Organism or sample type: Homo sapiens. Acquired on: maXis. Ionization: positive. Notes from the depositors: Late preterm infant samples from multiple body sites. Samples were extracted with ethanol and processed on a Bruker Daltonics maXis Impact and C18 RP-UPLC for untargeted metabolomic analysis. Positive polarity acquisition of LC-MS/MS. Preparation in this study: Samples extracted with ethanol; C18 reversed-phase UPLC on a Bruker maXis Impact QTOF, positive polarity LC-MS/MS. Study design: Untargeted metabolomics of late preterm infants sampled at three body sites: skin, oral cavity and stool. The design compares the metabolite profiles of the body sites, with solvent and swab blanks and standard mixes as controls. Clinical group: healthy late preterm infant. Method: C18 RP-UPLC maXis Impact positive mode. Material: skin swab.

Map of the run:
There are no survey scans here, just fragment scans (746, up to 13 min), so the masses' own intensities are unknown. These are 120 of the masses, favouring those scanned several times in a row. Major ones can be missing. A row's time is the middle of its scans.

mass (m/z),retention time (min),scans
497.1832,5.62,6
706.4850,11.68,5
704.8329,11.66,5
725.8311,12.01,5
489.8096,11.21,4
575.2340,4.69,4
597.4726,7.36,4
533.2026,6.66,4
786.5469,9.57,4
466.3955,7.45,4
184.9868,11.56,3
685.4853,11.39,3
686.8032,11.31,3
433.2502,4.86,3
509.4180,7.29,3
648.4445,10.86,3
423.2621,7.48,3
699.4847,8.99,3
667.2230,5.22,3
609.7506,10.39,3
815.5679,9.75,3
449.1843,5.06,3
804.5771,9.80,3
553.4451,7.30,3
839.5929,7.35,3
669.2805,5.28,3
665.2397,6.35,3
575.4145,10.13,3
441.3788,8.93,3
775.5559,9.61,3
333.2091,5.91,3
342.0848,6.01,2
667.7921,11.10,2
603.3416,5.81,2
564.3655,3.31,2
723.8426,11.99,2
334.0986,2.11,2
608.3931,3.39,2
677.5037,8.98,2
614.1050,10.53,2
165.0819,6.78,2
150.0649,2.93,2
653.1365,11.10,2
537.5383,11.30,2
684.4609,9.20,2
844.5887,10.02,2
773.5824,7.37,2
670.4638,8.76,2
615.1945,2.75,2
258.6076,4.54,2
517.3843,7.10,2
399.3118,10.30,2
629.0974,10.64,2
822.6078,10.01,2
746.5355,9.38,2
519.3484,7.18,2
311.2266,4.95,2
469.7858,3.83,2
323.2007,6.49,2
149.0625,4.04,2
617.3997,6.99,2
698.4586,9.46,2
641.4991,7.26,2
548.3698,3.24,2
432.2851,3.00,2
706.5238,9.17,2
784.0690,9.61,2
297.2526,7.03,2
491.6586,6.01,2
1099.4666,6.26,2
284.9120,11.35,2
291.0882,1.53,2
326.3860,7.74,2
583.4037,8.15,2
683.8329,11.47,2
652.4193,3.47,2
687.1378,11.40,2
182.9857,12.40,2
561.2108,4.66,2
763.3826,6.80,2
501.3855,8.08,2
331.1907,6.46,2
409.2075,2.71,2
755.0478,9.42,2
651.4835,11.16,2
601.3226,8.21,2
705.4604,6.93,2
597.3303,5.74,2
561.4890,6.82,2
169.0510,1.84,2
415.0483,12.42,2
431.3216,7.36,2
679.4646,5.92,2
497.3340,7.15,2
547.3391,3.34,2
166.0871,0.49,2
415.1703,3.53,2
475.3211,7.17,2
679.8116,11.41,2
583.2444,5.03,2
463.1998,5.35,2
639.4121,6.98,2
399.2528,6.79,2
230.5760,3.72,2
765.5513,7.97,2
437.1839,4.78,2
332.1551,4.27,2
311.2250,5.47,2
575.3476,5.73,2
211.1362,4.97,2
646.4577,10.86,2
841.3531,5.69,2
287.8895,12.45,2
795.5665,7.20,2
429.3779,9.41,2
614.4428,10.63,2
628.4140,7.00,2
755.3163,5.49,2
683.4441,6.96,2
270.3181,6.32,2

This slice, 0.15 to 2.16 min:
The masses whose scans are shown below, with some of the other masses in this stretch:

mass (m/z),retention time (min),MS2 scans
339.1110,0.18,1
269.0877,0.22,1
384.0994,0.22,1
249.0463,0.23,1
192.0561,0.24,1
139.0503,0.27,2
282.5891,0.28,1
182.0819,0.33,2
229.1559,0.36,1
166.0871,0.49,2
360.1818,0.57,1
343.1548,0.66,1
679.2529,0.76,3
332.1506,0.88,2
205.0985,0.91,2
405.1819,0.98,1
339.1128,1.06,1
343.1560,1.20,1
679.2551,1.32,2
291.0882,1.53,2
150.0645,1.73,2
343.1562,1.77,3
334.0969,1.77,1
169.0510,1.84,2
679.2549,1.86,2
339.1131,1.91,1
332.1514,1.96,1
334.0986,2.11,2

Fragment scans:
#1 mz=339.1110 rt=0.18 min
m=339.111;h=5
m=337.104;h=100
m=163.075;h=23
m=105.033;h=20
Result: [M+Na]+ of C18H18O5, probably Diethylene glycol dibenzoate, O=C(OCCOCCOC(=O)c1ccccc1)c1ccccc1. What was isolated is the M+2 isotope of that ion. (p = 0.72)

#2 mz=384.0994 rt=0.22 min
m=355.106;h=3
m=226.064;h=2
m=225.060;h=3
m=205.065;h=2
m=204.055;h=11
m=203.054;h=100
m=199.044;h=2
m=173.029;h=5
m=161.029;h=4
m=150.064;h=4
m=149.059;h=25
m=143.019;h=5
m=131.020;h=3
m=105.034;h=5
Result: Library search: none. No confident formula.

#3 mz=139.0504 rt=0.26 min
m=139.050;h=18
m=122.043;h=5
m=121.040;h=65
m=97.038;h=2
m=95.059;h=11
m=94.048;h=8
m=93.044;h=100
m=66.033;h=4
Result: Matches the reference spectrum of Urocanic acid. Formula C6H6N2O2, ion [M+H]+, structure O=C(O)C=Cc1c[nH]cn1.
Peak formulas, by exact mass: 66.033: C4H4N+ (loss of C2H3NO2); 93.044: C5H5N2+ (loss of CH2O2); 95.059: C5H7N2+ (loss of CO2); 97.038: C4H5N2O+ (loss of C2H2O); 121.040: C6H5N2O+ (loss of H2O); 139.050: C6H7N2O2+ (precursor)

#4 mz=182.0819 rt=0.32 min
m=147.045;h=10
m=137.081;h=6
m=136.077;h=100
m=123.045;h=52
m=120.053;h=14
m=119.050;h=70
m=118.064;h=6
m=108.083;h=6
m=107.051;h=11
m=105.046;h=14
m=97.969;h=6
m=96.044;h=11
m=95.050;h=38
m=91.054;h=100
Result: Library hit: Tyrosine; C9H11NO3; [M+H]+; NC(Cc1ccc(O)cc1)C(=O)O. The spectrum does not separate it from 3-Hydroxyphenylalanine (NC(Cc1cccc(O)c1)C(=O)O). Compound class: Organic acids and derivatives / Carboxylic acids and derivatives.
Peak formulas, by exact mass: 91.054: C7H7+ (loss of C2H5NO3); 95.050: C6H7O+ (loss of C3H5NO2); 118.064: C8H8N+ (loss of CH2O2 + H2O); 119.050: C8H7O+ (loss of CH5NO2); 123.045: C7H7O2+ (loss of C2H5NO); 136.077: C8H10NO+ (loss of CH2O2); 147.045: C9H7O2+ (loss of H2O + NH3)

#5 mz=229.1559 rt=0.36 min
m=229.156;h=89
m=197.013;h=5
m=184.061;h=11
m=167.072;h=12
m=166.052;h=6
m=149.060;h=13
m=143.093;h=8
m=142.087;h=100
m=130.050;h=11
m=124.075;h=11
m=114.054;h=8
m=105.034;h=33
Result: Ion formula C11H21N2O3+; adduct and structure open. A better scan would help confirm this. (p = 0.96).
Peak formulas, by exact mass: 105.034: C7H5O+; 114.054: C5H8NO2+; 124.075: C7H10NO+; 130.050: C5H8NO3+ (loss of C6H13N); 142.087: C7H12NO2+ (loss of C4H9NO); 229.156: C11H21N2O3+ (precursor)

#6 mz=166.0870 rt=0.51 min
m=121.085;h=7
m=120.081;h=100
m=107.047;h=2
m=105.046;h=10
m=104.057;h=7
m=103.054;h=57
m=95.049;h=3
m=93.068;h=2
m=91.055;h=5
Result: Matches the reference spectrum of Phenylalanine. Formula C9H11NO2, ion [M+H]+, structure NC(Cc1ccccc1)C(=O)O.
Peak formulas, by exact mass: 91.055: C7H7+ benzyl/tropylium; 95.049: C6H7O+ (loss of C3H5NO); 103.054: C8H7+ (loss of CH5NO2); 120.081: C8H10N+ phenylalanine immonium

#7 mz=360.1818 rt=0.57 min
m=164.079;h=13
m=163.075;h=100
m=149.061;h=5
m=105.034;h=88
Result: Tentatively Di(propylene glycol) dibenzoate, CC(COCC(C)OC(=O)c1ccccc1)OC(=O)c1ccccc1 (C20H22O5, [M+NH4]+). (p = 0.63). Class: Benzene and substituted derivatives.
Chance of each structure for C20H22O5 [M+NH4]+: Di(propylene glycol) dibenzoate, CC(COCC(C)OC(=O)c1ccccc1)OC(=O)c1ccccc1 0.63; 2-(2-benzoyloxypropoxy)propyl benzoate, CC(COC(=O)c1ccccc1)OCC(C)OC(=O)c1ccccc1 0.14; 2-(1-benzoyloxypropan-2-yloxy)propyl benzoate, CC(COC(=O)c1ccccc1)OC(C)COC(=O)c1ccccc1 0.06; 3-(3-benzoyloxypropoxy)propyl benzoate, O=C(OCCCOCCCOC(=O)c1ccccc1)c1ccccc1 0.04; not listed 0.13
Peak formulas, by exact mass: 105.034: C7H5O+; 149.061: C9H9O2+; 163.075: C10H11O2+

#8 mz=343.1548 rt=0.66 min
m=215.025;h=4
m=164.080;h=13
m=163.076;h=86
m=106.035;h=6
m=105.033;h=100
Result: Tentatively Di(propylene glycol) dibenzoate, CC(COCC(C)OC(=O)c1ccccc1)OC(=O)c1ccccc1 (C20H22O5, [M+H]+). (p = 0.61).
Chance of each structure for C20H22O5 [M+H]+: Di(propylene glycol) dibenzoate, CC(COCC(C)OC(=O)c1ccccc1)OC(=O)c1ccccc1 0.61; 2-(2-benzoyloxypropoxy)propyl benzoate, CC(COC(=O)c1ccccc1)OCC(C)OC(=O)c1ccccc1 0.11; 3-(3-benzoyloxypropoxy)propyl benzoate, O=C(OCCCOCCCOC(=O)c1ccccc1)c1ccccc1 0.10; 2-(1-benzoyloxypropan-2-yloxy)propyl benzoate, CC(COC(=O)c1ccccc1)OC(C)COC(=O)c1ccccc1 0.09; not listed 0.09
Peak formulas, by exact mass: 105.033: C7H5O+; 163.076: C10H11O2+

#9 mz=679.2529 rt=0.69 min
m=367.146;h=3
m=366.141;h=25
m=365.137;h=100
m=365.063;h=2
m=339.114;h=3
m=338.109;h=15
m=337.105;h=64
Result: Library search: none. Candidate ion formulas, none certain: C40H39O10+ 0.13.

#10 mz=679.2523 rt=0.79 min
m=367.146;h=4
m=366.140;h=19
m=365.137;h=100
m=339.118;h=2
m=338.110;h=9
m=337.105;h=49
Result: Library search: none. Candidate ion formulas, none certain: C40H39O10+ 0.20.

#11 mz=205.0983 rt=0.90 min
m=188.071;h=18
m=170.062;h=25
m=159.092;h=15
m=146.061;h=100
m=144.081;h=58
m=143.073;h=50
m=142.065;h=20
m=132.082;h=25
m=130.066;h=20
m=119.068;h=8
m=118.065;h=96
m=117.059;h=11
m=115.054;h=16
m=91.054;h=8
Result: Level 2: Tryptophan | C11H12N2O2 | [M+H]+ | NC(Cc1c[nH]c2ccccc12)C(=O)O.
Peak formulas, by exact mass: 91.054: C7H7+; 115.054: C9H7+ (loss of C2H6N2O2); 118.065: C8H8N+ (loss of C3H5NO2); 130.066: C9H8N+ indolylmethyl (quinolinium); 132.082: C9H10N+ (loss of C2H3NO2); 142.065: C10H8N+ (loss of CH5NO2); 144.081: C10H10N+ (loss of CH3NO2); 146.061: C9H8NO+ (loss of C2H5NO); 159.092: C10H11N2+ tryptophan immonium; 188.071: C11H10NO2+ (loss of NH3)

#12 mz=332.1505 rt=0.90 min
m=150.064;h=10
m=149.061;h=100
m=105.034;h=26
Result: C18H18O5, seen as [M+NH4]+; assigned to Diethylene glycol dibenzoate, O=C(OCCOCCOC(=O)c1ccccc1)c1ccccc1. (p = 0.97). Class: Benzene and substituted derivatives.
Chance of each structure for C18H18O5 [M+NH4]+: Diethylene glycol dibenzoate, O=C(OCCOCCOC(=O)c1ccccc1)c1ccccc1 0.97; not listed 0.03
Peak formulas, by exact mass: 105.034: C7H5O+ benzoyl; 149.061: C9H9O2+

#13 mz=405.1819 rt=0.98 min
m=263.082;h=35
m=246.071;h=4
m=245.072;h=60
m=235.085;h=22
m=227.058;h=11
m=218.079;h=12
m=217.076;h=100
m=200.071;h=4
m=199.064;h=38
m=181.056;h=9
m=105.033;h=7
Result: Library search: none. Candidate ion formulas, none certain: C24H25N2O4+ 0.40.

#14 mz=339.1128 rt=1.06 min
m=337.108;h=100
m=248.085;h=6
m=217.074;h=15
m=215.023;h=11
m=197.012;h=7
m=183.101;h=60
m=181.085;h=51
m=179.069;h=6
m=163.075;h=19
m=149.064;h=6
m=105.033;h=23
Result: Tentatively Diethylene glycol dibenzoate, O=C(OCCOCCOC(=O)c1ccccc1)c1ccccc1 (C18H18O5, [M+Na]+). What was isolated is the M+2 isotope of that ion. (p = 0.61)

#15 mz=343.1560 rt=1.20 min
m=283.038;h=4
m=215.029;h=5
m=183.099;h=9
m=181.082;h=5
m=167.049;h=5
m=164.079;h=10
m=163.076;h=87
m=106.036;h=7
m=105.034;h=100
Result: Tentatively Di(propylene glycol) dibenzoate, CC(COCC(C)OC(=O)c1ccccc1)OC(=O)c1ccccc1 (C20H22O5, [M+H]+). (p = 0.60). Class: Benzene and substituted derivatives.
Chance of each structure for C20H22O5 [M+H]+: Di(propylene glycol) dibenzoate, CC(COCC(C)OC(=O)c1ccccc1)OC(=O)c1ccccc1 0.60; 2-(2-benzoyloxypropoxy)propyl benzoate, CC(COC(=O)c1ccccc1)OCC(C)OC(=O)c1ccccc1 0.11; 3-(3-benzoyloxypropoxy)propyl benzoate, O=C(OCCCOCCCOC(=O)c1ccccc1)c1ccccc1 0.10; 2-(1-benzoyloxypropan-2-yloxy)propyl benzoate, CC(COC(=O)c1ccccc1)OC(C)COC(=O)c1ccccc1 0.09; not listed 0.10
Peak formulas, by exact mass: 105.034: C7H5O+; 163.076: C10H11O2+; 167.049: C12H7O+

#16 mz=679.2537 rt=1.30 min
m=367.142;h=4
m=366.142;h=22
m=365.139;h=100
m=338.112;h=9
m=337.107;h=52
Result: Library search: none. Candidate ion formulas, none certain: C33H43O15+ 0.09.

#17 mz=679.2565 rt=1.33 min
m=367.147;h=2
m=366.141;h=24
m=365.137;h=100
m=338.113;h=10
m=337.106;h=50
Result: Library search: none. Candidate ion formulas, none certain: C33H43O15+ 0.30; C31H44NaO15+ 0.11.

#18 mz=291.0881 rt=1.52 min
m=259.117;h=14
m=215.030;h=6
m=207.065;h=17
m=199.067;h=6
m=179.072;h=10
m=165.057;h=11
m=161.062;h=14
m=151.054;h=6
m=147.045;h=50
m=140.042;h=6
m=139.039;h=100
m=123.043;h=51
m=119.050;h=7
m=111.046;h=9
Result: Neutral formula C15H14O6 ([M+H]+); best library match epicatechin, SMILES Oc1cc(O)c2c(c1)OC(c1ccc(O)c(O)c1)C(O)C2. Alternative with the same formula: 3`,4,4`,5,7-Pentahydroxyflavan (Oc1cc(O)c2c(c1)OC(c1ccc(O)c(O)c1)CC2O).
Peak formulas, by exact mass: 119.050: C8H7O+; 123.043: C7H7O2+; 139.039: C7H7O3+; 147.045: C9H7O2+; 179.072: C10H11O3+; 207.065: C11H11O4+ (loss of C4H4O2)

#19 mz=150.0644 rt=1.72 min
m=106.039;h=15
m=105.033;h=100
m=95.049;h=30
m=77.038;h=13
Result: Likely formula C7H7N3O ([M+H]+, ion C7H8N3O+).

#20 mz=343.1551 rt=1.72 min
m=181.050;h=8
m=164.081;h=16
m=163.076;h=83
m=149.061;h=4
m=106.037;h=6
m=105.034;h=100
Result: Tentatively Di(propylene glycol) dibenzoate, CC(COCC(C)OC(=O)c1ccccc1)OC(=O)c1ccccc1 (C20H22O5, [M+H]+). (p = 0.60). Class: Benzene and substituted derivatives.
Chance of each structure for C20H22O5 [M+H]+: Di(propylene glycol) dibenzoate, CC(COCC(C)OC(=O)c1ccccc1)OC(=O)c1ccccc1 0.60; 2-(2-benzoyloxypropoxy)propyl benzoate, CC(COC(=O)c1ccccc1)OCC(C)OC(=O)c1ccccc1 0.11; 3-(3-benzoyloxypropoxy)propyl benzoate, O=C(OCCCOCCCOC(=O)c1ccccc1)c1ccccc1 0.10; 2-(1-benzoyloxypropan-2-yloxy)propyl benzoate, CC(COC(=O)c1ccccc1)OC(C)COC(=O)c1ccccc1 0.09; not listed 0.10
Peak formulas, by exact mass: 105.034: C7H5O+; 149.061: C9H9O2+; 163.076: C10H11O2+; 181.050: C9H9O4+

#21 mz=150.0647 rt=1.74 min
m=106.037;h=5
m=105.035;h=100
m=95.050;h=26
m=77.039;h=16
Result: Best ion formula, uncertain: C7H8N3O+. A better scan would help confirm this.

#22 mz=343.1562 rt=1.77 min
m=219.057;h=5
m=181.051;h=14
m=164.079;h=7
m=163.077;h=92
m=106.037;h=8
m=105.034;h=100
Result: Tentatively Di(propylene glycol) dibenzoate, CC(COCC(C)OC(=O)c1ccccc1)OC(=O)c1ccccc1 (C20H22O5, [M+H]+). (p = 0.60). Class: Benzene and substituted derivatives.
Chance of each structure for C20H22O5 [M+H]+: Di(propylene glycol) dibenzoate, CC(COCC(C)OC(=O)c1ccccc1)OC(=O)c1ccccc1 0.60; 2-(2-benzoyloxypropoxy)propyl benzoate, CC(COC(=O)c1ccccc1)OCC(C)OC(=O)c1ccccc1 0.11; 3-(3-benzoyloxypropoxy)propyl benzoate, O=C(OCCCOCCCOC(=O)c1ccccc1)c1ccccc1 0.10; 2-(1-benzoyloxypropan-2-yloxy)propyl benzoate, CC(COC(=O)c1ccccc1)OC(C)COC(=O)c1ccccc1 0.09; not listed 0.10
Peak formulas, by exact mass: 105.034: C7H5O+; 163.077: C10H11O2+; 181.051: C9H9O4+

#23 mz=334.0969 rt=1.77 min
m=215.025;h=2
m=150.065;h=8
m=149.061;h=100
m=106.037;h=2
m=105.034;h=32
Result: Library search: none. No confident formula.

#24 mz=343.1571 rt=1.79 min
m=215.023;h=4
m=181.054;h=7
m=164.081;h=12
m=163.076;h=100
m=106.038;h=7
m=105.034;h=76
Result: Tentatively Di(propylene glycol) dibenzoate, CC(COCC(C)OC(=O)c1ccccc1)OC(=O)c1ccccc1 (C20H22O5, [M+H]+). (p = 0.61). Class: Benzene and substituted derivatives.
Chance of each structure for C20H22O5 [M+H]+: Di(propylene glycol) dibenzoate, CC(COCC(C)OC(=O)c1ccccc1)OC(=O)c1ccccc1 0.61; 2-(2-benzoyloxypropoxy)propyl benzoate, CC(COC(=O)c1ccccc1)OCC(C)OC(=O)c1ccccc1 0.11; 3-(3-benzoyloxypropoxy)propyl benzoate, O=C(OCCCOCCCOC(=O)c1ccccc1)c1ccccc1 0.10; 2-(1-benzoyloxypropan-2-yloxy)propyl benzoate, CC(COC(=O)c1ccccc1)OC(C)COC(=O)c1ccccc1 0.09; not listed 0.09
Peak formulas, by exact mass: 105.034: C7H5O+; 163.076: C10H11O2+

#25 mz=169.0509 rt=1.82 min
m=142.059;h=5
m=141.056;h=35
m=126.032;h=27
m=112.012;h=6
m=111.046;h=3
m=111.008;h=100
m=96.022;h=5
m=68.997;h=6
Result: Tentatively 2,6-Dimethoxyquinone, COC1=CC(=O)C=C(OC)C1=O (C8H8O4, [M+H]+). (p = 0.60). Class: Organooxygen compounds.
Chance of each structure for C8H8O4 [M+H]+: 2,6-Dimethoxyquinone, COC1=CC(=O)C=C(OC)C1=O 0.60; 2,5-Dimethoxy-1,4-benzoquinone, COC1=CC(=O)C(OC)=CC1=O 0.14; 4,5-dimethoxycyclohexa-3,5-diene-1,2-dione, COC1=CC(=O)C(=O)C=C1OC 0.05; 3,5-dimethoxycyclohexa-3,5-diene-1,2-dione, COC1=CC(=O)C(=O)C(OC)=C1 0.04; not listed 0.17
Peak formulas, by exact mass: 68.997: C3HO2+; 111.008: C5H3O3+ (loss of C3H6O); 141.056: C7H9O3+ (loss of CO)

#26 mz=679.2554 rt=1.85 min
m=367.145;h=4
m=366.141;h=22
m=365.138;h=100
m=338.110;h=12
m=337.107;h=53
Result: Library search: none. Candidate ion formulas, none certain: C40H39O10+ 0.12.

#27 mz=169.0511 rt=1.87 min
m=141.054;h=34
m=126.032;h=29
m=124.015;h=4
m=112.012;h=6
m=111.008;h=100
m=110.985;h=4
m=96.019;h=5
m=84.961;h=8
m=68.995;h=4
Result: Tentatively 2,6-Dimethoxyquinone, COC1=CC(=O)C=C(OC)C1=O (C8H8O4, [M+H]+). (p = 0.60). Class: Organooxygen compounds.
Chance of each structure for C8H8O4 [M+H]+: 2,6-Dimethoxyquinone, COC1=CC(=O)C=C(OC)C1=O 0.60; 2,5-Dimethoxy-1,4-benzoquinone, COC1=CC(=O)C(OC)=CC1=O 0.14; 4,5-dimethoxycyclohexa-3,5-diene-1,2-dione, COC1=CC(=O)C(=O)C=C1OC 0.05; 3,5-dimethoxycyclohexa-3,5-diene-1,2-dione, COC1=CC(=O)C(=O)C(OC)=C1 0.04; not listed 0.17
Peak formulas, by exact mass: 111.008: C5H3O3+ (loss of C3H6O); 141.054: C7H9O3+ (loss of CO)

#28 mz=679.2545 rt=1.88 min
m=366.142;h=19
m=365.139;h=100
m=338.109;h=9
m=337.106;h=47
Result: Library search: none. Candidate ion formulas, none certain: C40H39O10+ 0.14.

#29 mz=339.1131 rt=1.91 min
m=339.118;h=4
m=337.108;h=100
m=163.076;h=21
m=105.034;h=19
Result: Tentatively Diethylene glycol dibenzoate, O=C(OCCOCCOC(=O)c1ccccc1)c1ccccc1 (C18H18O5, [M+Na]+). What was isolated is the M+2 isotope of that ion. (p = 0.61)

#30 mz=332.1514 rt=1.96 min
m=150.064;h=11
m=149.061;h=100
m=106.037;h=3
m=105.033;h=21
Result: C18H18O5, seen as [M+NH4]+; assigned to Diethylene glycol dibenzoate, O=C(OCCOCCOC(=O)c1ccccc1)c1ccccc1. (p = 0.97). Class: Benzene and substituted derivatives.
Chance of each structure for C18H18O5 [M+NH4]+: Diethylene glycol dibenzoate, O=C(OCCOCCOC(=O)c1ccccc1)c1ccccc1 0.97; not listed 0.03
Peak formulas, by exact mass: 105.033: C7H5O+ benzoyl; 149.061: C9H9O2+

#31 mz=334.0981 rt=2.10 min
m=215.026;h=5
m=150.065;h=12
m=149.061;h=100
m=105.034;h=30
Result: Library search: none. No confident formula.

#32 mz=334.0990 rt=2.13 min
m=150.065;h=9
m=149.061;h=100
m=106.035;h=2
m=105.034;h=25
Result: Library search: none. No confident formula.

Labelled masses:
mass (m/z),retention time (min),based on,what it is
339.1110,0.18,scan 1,perhaps an isotope peak of C18H18NaO5+
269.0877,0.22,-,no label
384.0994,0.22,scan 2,no label
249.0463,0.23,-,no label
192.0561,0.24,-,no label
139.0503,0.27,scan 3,"putatively Urocanic acid, C6H6N2O2 [M+H]+"
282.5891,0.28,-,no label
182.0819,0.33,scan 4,"putatively Tyrosine or an isomer, C9H11NO3 [M+H]+"
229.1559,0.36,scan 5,probably C11H21N2O3+
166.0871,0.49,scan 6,"putatively Phenylalanine, C9H11NO2 [M+H]+"
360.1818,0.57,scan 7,"tentatively Di(propylene glycol) dibenzoate, C20H22O5 [M+NH4]+, usually a lab contaminant"
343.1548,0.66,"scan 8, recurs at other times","tentatively Di(propylene glycol) dibenzoate, C20H22O5 [M+H]+, usually a lab contaminant (perhaps background, or a peak's tail)"
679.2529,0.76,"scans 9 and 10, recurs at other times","no label (perhaps background, or a peak's tail)"
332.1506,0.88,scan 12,"Diethylene glycol dibenzoate, C18H18O5 [M+NH4]+, usually a lab contaminant"
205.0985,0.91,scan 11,"putatively Tryptophan, C11H12N2O2 [M+H]+"
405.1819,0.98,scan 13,no label
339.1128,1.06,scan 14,perhaps an isotope peak of C18H18NaO5+
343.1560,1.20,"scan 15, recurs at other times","tentatively Di(propylene glycol) dibenzoate, C20H22O5 [M+H]+, usually a lab contaminant (perhaps background, or a peak's tail)"
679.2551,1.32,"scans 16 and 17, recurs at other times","no label (perhaps background, or a peak's tail)"
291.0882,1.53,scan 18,"putatively epicatechin or an isomer, C15H14O6 [M+H]+"
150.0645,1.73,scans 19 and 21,probably C7H7N3O [M+H]+
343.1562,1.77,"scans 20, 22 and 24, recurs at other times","tentatively Di(propylene glycol) dibenzoate, C20H22O5 [M+H]+, usually a lab contaminant (perhaps background, or a peak's tail)"
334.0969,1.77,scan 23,no label
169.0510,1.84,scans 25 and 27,"tentatively 2,6-Dimethoxyquinone, C8H8O4 [M+H]+"
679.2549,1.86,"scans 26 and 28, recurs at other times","no label (perhaps background, or a peak's tail)"
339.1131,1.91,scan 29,perhaps an isotope peak of C18H18NaO5+
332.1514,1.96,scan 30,"Diethylene glycol dibenzoate, C18H18O5 [M+NH4]+, usually a lab contaminant"
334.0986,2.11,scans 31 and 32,no label